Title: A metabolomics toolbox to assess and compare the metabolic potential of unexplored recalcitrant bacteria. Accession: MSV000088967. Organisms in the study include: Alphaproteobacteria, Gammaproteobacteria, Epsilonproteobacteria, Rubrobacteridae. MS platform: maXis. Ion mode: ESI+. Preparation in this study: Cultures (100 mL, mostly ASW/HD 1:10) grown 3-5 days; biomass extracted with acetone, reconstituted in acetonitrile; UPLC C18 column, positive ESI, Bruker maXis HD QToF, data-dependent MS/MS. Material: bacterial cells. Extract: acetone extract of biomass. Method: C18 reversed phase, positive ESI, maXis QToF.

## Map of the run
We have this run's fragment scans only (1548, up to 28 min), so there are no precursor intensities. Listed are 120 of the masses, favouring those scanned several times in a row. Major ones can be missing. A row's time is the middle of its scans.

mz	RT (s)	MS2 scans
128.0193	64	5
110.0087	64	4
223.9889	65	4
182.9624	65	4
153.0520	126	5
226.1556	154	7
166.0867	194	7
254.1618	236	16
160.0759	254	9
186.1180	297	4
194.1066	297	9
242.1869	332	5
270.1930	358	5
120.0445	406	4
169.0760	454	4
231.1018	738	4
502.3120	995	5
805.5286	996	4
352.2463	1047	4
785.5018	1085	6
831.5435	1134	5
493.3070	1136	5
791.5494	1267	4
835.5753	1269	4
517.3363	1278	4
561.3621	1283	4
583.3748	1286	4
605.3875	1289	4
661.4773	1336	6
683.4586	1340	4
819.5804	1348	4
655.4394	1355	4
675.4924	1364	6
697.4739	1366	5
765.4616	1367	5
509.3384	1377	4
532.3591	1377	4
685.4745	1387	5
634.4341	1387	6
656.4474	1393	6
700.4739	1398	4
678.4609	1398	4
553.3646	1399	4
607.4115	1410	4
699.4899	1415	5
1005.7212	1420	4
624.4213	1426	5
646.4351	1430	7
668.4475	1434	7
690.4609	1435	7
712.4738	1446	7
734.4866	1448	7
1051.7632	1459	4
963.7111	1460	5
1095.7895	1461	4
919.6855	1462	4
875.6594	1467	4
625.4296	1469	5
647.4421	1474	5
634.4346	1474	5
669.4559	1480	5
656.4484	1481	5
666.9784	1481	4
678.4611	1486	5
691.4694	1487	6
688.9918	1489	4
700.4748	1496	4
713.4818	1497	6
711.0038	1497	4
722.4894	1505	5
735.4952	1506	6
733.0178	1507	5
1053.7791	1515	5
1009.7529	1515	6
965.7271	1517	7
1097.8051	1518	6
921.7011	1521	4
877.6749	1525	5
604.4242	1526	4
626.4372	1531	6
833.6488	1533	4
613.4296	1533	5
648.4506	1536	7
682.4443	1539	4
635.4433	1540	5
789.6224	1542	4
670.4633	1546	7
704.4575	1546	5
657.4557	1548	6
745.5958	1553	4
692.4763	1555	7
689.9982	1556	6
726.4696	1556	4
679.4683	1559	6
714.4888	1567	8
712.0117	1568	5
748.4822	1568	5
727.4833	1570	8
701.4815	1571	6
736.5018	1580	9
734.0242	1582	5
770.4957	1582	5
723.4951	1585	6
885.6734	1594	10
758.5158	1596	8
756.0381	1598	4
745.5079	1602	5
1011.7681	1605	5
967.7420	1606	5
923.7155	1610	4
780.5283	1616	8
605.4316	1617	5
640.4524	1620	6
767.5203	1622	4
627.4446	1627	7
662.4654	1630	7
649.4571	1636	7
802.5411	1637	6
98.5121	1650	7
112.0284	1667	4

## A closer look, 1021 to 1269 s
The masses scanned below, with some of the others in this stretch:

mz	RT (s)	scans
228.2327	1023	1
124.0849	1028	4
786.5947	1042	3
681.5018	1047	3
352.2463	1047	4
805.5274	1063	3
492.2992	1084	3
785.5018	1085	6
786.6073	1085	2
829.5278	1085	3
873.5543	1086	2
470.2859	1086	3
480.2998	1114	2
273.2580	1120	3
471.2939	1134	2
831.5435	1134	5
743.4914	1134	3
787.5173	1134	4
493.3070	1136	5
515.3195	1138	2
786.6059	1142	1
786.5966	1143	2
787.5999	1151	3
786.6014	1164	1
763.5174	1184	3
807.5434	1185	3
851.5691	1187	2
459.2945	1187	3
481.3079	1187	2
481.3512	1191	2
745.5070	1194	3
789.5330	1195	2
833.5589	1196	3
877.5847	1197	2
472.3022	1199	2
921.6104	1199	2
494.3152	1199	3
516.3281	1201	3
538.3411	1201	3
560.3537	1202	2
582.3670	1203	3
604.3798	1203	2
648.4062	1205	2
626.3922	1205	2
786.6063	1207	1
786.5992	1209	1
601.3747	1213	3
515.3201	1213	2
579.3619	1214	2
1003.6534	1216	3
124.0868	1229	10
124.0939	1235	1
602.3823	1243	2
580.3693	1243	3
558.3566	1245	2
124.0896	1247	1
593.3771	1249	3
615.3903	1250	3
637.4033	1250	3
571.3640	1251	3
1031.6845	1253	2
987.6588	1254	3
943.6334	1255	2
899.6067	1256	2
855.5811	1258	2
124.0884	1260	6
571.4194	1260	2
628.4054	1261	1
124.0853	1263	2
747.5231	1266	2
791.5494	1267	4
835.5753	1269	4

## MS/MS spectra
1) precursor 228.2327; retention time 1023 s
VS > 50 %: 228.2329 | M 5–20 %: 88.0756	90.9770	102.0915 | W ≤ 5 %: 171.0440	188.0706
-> Ion C14H30NO+, likely [M+H]+ of C14H29NO; structure open.

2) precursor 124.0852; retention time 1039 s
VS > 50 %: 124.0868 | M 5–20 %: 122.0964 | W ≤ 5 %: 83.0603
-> Ion C6H10N3+, likely [M+H]+ of C6H9N3; structure open.

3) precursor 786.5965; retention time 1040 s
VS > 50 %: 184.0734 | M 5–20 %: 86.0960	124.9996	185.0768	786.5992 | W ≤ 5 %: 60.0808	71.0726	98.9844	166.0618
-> Ion formula C44H85NO8P+; adduct and structure open. (p = 1.00).
Fragment ions:
- 86.0960 C5H12N+
- 124.9996 C2H6O4P+
- 184.0734 C5H15NO4P+
- 786.5992 C44H85NO8P+ (precursor)

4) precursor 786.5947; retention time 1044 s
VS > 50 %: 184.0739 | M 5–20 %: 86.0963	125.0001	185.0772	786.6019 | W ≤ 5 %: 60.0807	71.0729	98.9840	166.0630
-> Ion formula C44H85NO8P+; adduct and structure open. (p = 1.00).
Fragment ions:
- 86.0963 C5H12N+
- 125.0001 C2H6O4P+
- 184.0739 C5H15NO4P+
- 786.6019 C44H85NO8P+ (precursor)

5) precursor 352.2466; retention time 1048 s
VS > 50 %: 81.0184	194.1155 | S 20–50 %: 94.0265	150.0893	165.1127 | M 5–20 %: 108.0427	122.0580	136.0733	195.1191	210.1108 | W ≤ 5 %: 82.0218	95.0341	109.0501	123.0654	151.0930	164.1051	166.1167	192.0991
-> Ion C18H35NNaO4+, likely [M+Na]+ of C18H35NO4; structure open. (p = 0.77).
Possible structures for C18H35NO4 [M+Na]+ (probability):
- CCCCCCCCC1OOC(CCCCCCCC(N)=O)O1 (in silico) (0.19)
- something else (0.81)
Fragment ions:
- 94.0265 C3H5NNaO+
- 108.0427 C4H7NNaO+
- 122.0580 C5H9NNaO+
- 136.0733 C6H11NNaO+
- 150.0893 C7H13NNaO+
- 164.1051 C8H15NNaO+
- 165.1127 C7H17O4+
- 192.0991 C9H15NNaO2+
- 194.1155 C9H17NNaO2+
- 210.1108 C9H17NNaO3+

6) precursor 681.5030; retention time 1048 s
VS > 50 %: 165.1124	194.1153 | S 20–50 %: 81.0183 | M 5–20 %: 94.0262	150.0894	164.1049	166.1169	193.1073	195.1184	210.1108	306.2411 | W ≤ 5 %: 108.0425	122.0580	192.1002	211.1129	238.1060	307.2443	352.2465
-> Appears at about the same time as scan 5, and together they fit one molecule, C18H35NO4, as [M+Na]+ there and [2M+Na]+ here. So this ion is probably C36H70N2NaO8+.
Fragment ions:
- 94.0262 C3H5NNaO+
- 150.0894 C7H13NNaO+
- 164.1049 C8H15NNaO+
- 165.1124 C7H17O4+
- 193.1073 C8H17O5+
- 194.1153 C9H17NNaO2+
- 210.1108 C9H17NNaO3+

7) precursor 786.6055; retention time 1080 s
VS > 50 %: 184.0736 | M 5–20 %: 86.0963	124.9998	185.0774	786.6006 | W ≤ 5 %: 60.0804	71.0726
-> Lipid: PC 36:2 (C44H84NO8P, [M+H]+). Only the total of carbons and double bonds is known.
Fragment ions:
- 86.0963 C5H12N+
- 124.9998 C2H6O4P+
- 184.0736 C5H15NO4P+
- 786.6006 C44H85NO8P+ (precursor)

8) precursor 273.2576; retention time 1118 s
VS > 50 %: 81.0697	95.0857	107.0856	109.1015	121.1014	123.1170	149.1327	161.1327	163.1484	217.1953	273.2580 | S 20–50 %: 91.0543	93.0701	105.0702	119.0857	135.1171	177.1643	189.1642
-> Ion formula C20H33+; adduct and structure open. (p = 1.00).
Fragment ions:
- 81.0697 C6H9+
- 91.0543 C7H7+
- 93.0701 C7H9+
- 95.0857 C7H11+
- 105.0702 C8H9+
- 107.0856 C8H11+
- 109.1015 C8H13+
- 119.0857 C9H11+
- 121.1014 C9H13+
- 123.1170 C9H15+
- 135.1171 C10H15+
- 149.1327 C11H17+
- 161.1327 C12H17+
- 163.1484 C12H19+
- 177.1643 C13H21+
- 189.1642 C14H21+
- 217.1953 C16H25+
- 273.2580 C20H33+ (precursor)

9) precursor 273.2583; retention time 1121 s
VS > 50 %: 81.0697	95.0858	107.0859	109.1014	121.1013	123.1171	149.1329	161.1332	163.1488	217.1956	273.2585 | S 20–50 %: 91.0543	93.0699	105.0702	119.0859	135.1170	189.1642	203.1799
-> Ion formula C20H33+; adduct and structure open. (p = 1.00).
Fragment ions:
- 81.0697 C6H9+
- 91.0543 C7H7+
- 93.0699 C7H9+
- 95.0858 C7H11+
- 105.0702 C8H9+
- 107.0859 C8H11+
- 109.1014 C8H13+
- 119.0859 C9H11+
- 121.1013 C9H13+
- 123.1171 C9H15+
- 135.1170 C10H15+
- 149.1329 C11H17+
- 161.1332 C12H17+
- 163.1488 C12H19+
- 189.1642 C14H21+
- 203.1799 C15H23+
- 217.1956 C16H25+
- 273.2585 C20H33+ (precursor)

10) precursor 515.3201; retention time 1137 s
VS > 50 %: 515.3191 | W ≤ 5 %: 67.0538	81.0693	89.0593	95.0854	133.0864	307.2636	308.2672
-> By mass alone: 133.0864 C6H13O3+, 95.0854 C7H11+, 89.0593 C4H9O2+, 81.0693 C6H9+, 67.0538 C5H7+. Commonly read as 133.0864 (polyethylene glycol unit), 89.0593 (polyethylene glycol unit), though other structures fit. Tentative formulas, best first: C25H48NaO9+, score 0.46.

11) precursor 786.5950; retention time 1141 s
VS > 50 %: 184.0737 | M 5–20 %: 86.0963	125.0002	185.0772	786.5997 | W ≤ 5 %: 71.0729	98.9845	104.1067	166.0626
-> Ion formula C44H85NO8P+; adduct and structure open. (p = 1.00).
Fragment ions:
- 86.0963 C5H12N+
- 125.0002 C2H6O4P+
- 184.0737 C5H15NO4P+
- 786.5997 C44H85NO8P+ (precursor)

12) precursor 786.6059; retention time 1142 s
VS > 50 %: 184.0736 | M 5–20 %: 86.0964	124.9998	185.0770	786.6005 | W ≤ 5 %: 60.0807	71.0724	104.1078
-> Lipid: PC 36:2 (C44H84NO8P, [M+H]+).
Fragment ions:
- 86.0964 C5H12N+
- 124.9998 C2H6O4P+
- 184.0736 C5H15NO4P+
- 786.6005 C44H85NO8P+ (precursor)

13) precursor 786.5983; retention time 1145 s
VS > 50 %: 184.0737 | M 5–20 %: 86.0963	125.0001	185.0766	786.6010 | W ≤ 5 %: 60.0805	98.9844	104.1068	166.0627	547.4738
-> Fragments are those of a phosphatidylcholine. Mass fits PC 36:2, C44H84NO8P, as [M+H]+. Sum composition; the individual chains are not resolved.
Fragment ions:
- 86.0963 C5H12N+
- 125.0001 C2H6O4P+
- 184.0737 C5H15NO4P+
- 786.6010 C44H85NO8P+ (precursor)

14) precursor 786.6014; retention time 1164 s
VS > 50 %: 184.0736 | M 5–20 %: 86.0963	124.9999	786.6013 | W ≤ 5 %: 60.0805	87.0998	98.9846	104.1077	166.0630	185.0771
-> Lipid: PC 36:2 (C44H84NO8P, [M+H]+).
Fragment ions:
- 86.0963 C5H12N+
- 124.9999 C2H6O4P+
- 184.0736 C5H15NO4P+
- 786.6013 C44H85NO8P+ (precursor)

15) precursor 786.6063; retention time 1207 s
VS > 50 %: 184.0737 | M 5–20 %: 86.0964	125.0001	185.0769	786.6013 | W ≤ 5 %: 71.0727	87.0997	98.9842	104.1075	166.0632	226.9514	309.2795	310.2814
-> Ion formula C44H85NO8P+; adduct and structure open. (p = 1.00).
Fragment ions:
- 86.0964 C5H12N+
- 125.0001 C2H6O4P+
- 184.0737 C5H15NO4P+
- 309.2795 C20H37O2+
- 786.6013 C44H85NO8P+ (precursor)

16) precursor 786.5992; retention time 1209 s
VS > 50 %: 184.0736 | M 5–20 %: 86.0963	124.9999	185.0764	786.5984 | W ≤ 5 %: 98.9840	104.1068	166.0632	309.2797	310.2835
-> Level 3: PC 36:2 | C44H84NO8P | [M+H]+.
Fragment ions:
- 86.0963 C5H12N+
- 124.9999 C2H6O4P+
- 184.0736 C5H15NO4P+
- 786.5984 C44H85NO8P+ (precursor)

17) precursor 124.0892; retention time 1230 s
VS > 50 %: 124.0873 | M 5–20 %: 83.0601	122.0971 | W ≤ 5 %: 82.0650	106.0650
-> Best ion formula, uncertain: C6H10N3+.

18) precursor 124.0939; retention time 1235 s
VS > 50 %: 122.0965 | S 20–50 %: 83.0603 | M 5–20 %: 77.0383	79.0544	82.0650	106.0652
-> Unknown.

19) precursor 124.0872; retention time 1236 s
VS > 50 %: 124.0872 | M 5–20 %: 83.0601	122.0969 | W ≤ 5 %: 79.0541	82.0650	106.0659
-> Best ion formula, uncertain: C6H10N3+.

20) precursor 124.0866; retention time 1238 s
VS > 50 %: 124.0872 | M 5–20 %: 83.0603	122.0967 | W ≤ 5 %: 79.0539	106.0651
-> Ion C6H10N3+, likely [M+H]+ of C6H9N3; structure open.

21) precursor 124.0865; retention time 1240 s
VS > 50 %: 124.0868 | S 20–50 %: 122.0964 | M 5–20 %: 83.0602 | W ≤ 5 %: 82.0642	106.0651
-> Ion formula C6H10N3+; adduct and structure open. A better scan would help confirm this.

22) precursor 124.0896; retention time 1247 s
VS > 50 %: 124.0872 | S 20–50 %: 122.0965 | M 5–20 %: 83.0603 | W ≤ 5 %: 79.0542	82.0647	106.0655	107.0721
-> By mass alone: 79.0542 C6H7+.

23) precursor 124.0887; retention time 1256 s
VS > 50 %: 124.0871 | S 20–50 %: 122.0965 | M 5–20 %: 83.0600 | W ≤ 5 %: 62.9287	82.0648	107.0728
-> Best ion formula, uncertain: C6H10N3+.

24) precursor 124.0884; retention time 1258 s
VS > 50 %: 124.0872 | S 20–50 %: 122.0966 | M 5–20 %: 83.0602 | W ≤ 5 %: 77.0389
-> Best ion formula, uncertain: C6H10N3+.

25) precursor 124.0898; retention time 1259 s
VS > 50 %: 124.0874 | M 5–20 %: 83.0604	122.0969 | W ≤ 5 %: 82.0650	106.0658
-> Best ion formula, uncertain: C6H10N3+.

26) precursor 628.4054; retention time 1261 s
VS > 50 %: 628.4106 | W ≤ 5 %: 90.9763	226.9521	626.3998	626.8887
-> Best ion formula, uncertain: C30H62NO10S+. A better scan would help confirm this.

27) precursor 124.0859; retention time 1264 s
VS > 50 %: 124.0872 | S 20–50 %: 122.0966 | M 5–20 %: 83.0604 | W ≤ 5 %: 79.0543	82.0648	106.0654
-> Ion C6H10N3+, likely [M+H]+ of C6H9N3; structure open.

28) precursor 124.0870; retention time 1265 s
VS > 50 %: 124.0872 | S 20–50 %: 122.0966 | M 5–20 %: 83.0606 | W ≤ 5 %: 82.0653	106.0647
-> Ion C6H10N3+, likely [M+H]+ of C6H9N3; structure open.

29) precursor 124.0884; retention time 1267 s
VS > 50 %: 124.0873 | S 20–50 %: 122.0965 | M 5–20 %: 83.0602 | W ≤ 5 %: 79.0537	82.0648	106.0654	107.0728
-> By mass alone: 83.0602 C4H7N2+, 82.0648 C5H8N+, 79.0537 C6H7+.

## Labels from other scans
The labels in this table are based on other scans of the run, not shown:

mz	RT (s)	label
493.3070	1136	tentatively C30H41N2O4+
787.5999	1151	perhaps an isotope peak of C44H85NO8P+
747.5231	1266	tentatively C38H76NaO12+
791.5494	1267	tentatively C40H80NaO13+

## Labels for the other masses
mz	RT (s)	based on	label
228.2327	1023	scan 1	probably C14H29NO [M+H]+
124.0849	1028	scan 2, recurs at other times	probably C6H9N3 [M+H]+ (perhaps background, or a peak's tail)
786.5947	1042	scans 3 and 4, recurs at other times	C44H85NO8P+ (perhaps background, or a peak's tail)
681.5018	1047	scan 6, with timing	probably [2M+Na]+ of the molecule that gives 352.2463 (C18H35NO4)
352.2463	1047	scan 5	probably C18H35NO4 [M+Na]+
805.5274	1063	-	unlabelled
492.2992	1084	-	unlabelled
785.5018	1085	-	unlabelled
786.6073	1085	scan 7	PC 36:2, C44H84NO8P [M+H]+
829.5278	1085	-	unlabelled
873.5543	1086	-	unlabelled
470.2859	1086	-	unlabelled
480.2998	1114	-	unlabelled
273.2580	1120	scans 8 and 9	C20H33+
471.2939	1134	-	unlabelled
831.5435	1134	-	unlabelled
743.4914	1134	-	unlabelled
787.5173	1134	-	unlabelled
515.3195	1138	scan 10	unlabelled
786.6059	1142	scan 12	PC 36:2, C44H84NO8P [M+H]+
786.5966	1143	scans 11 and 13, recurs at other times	PC 36:2, C44H84NO8P [M+H]+ (perhaps background, or a peak's tail)
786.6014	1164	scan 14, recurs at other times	PC 36:2, C44H84NO8P [M+H]+ (perhaps background, or a peak's tail)
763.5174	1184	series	likely a PEG-type polymer or detergent, in a series with steps of C2H4O
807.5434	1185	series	likely a PEG-type polymer or detergent, in a series with steps of C2H4O
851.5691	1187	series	likely a PEG-type polymer or detergent, in a series with steps of C2H4O
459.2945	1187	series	likely a PEG-type polymer or detergent, in a series with steps of C2H4O
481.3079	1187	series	likely a PEG-type polymer or detergent, in a series with steps of C2H4O
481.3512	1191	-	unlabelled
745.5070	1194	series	likely a PEG-type polymer or detergent, in a series with steps of C2H4O
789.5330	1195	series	likely a PEG-type polymer or detergent, in a series with steps of C2H4O
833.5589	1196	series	likely a PEG-type polymer or detergent, in a series with steps of C2H4O
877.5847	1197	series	likely a PEG-type polymer or detergent, in a series with steps of C2H4O
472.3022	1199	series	likely a PEG-type polymer or detergent, in a series with steps of C2H4O
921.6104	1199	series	likely a PEG-type polymer or detergent, in a series with steps of C2H4O
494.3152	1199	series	likely a PEG-type polymer or detergent, in a series with steps of C2H4O
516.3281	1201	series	likely a PEG-type polymer or detergent, in a series with steps of C2H4O
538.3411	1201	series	likely a PEG-type polymer or detergent, in a series with steps of C2H4O
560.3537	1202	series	likely a PEG-type polymer or detergent, in a series with steps of C2H4O
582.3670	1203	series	likely a PEG-type polymer or detergent, in a series with steps of C2H4O
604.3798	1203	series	likely a PEG-type polymer or detergent, in a series with steps of C2H4O
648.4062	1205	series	likely a PEG-type polymer or detergent, in a series with steps of C2H4O
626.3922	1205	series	likely a PEG-type polymer or detergent, in a series with steps of C2H4O
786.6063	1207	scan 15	C44H85NO8P+
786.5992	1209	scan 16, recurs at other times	PC 36:2, C44H84NO8P [M+H]+ (perhaps background, or a peak's tail)
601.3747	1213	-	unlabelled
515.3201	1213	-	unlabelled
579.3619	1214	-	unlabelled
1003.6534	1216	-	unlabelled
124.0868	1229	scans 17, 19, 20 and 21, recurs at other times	probably C6H9N3 [M+H]+ (perhaps background, or a peak's tail)
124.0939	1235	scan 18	unlabelled
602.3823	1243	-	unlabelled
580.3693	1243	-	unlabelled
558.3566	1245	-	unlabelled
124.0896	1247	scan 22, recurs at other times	unlabelled (perhaps background, or a peak's tail)
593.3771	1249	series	likely a PEG-type polymer or detergent, in a series with steps of C2H4O
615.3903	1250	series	likely a PEG-type polymer or detergent, in a series with steps of C2H4O
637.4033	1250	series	likely a PEG-type polymer or detergent, in a series with steps of C2H4O
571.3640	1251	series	likely a PEG-type polymer or detergent, in a series with steps of C2H4O
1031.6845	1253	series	likely a PEG-type polymer or detergent, in a series with steps of C2H4O
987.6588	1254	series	likely a PEG-type polymer or detergent, in a series with steps of C2H4O
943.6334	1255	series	likely a PEG-type polymer or detergent, in a series with steps of C2H4O
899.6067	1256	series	likely a PEG-type polymer or detergent, in a series with steps of C2H4O
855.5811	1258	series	likely a PEG-type polymer or detergent, in a series with steps of C2H4O
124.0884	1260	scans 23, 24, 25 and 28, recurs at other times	probably C6H9N3 [M+H]+ (perhaps background, or a peak's tail)
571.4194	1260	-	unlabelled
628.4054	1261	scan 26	tentatively C30H62NO10S+
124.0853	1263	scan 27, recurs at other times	probably C6H9N3 [M+H]+ (perhaps background, or a peak's tail)
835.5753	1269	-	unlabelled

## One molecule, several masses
- At 1047 s, 2 masses probably come from one molecule, C18H35NO4: 352.2463 [M+Na]+ and 681.5018 [2M+Na]+.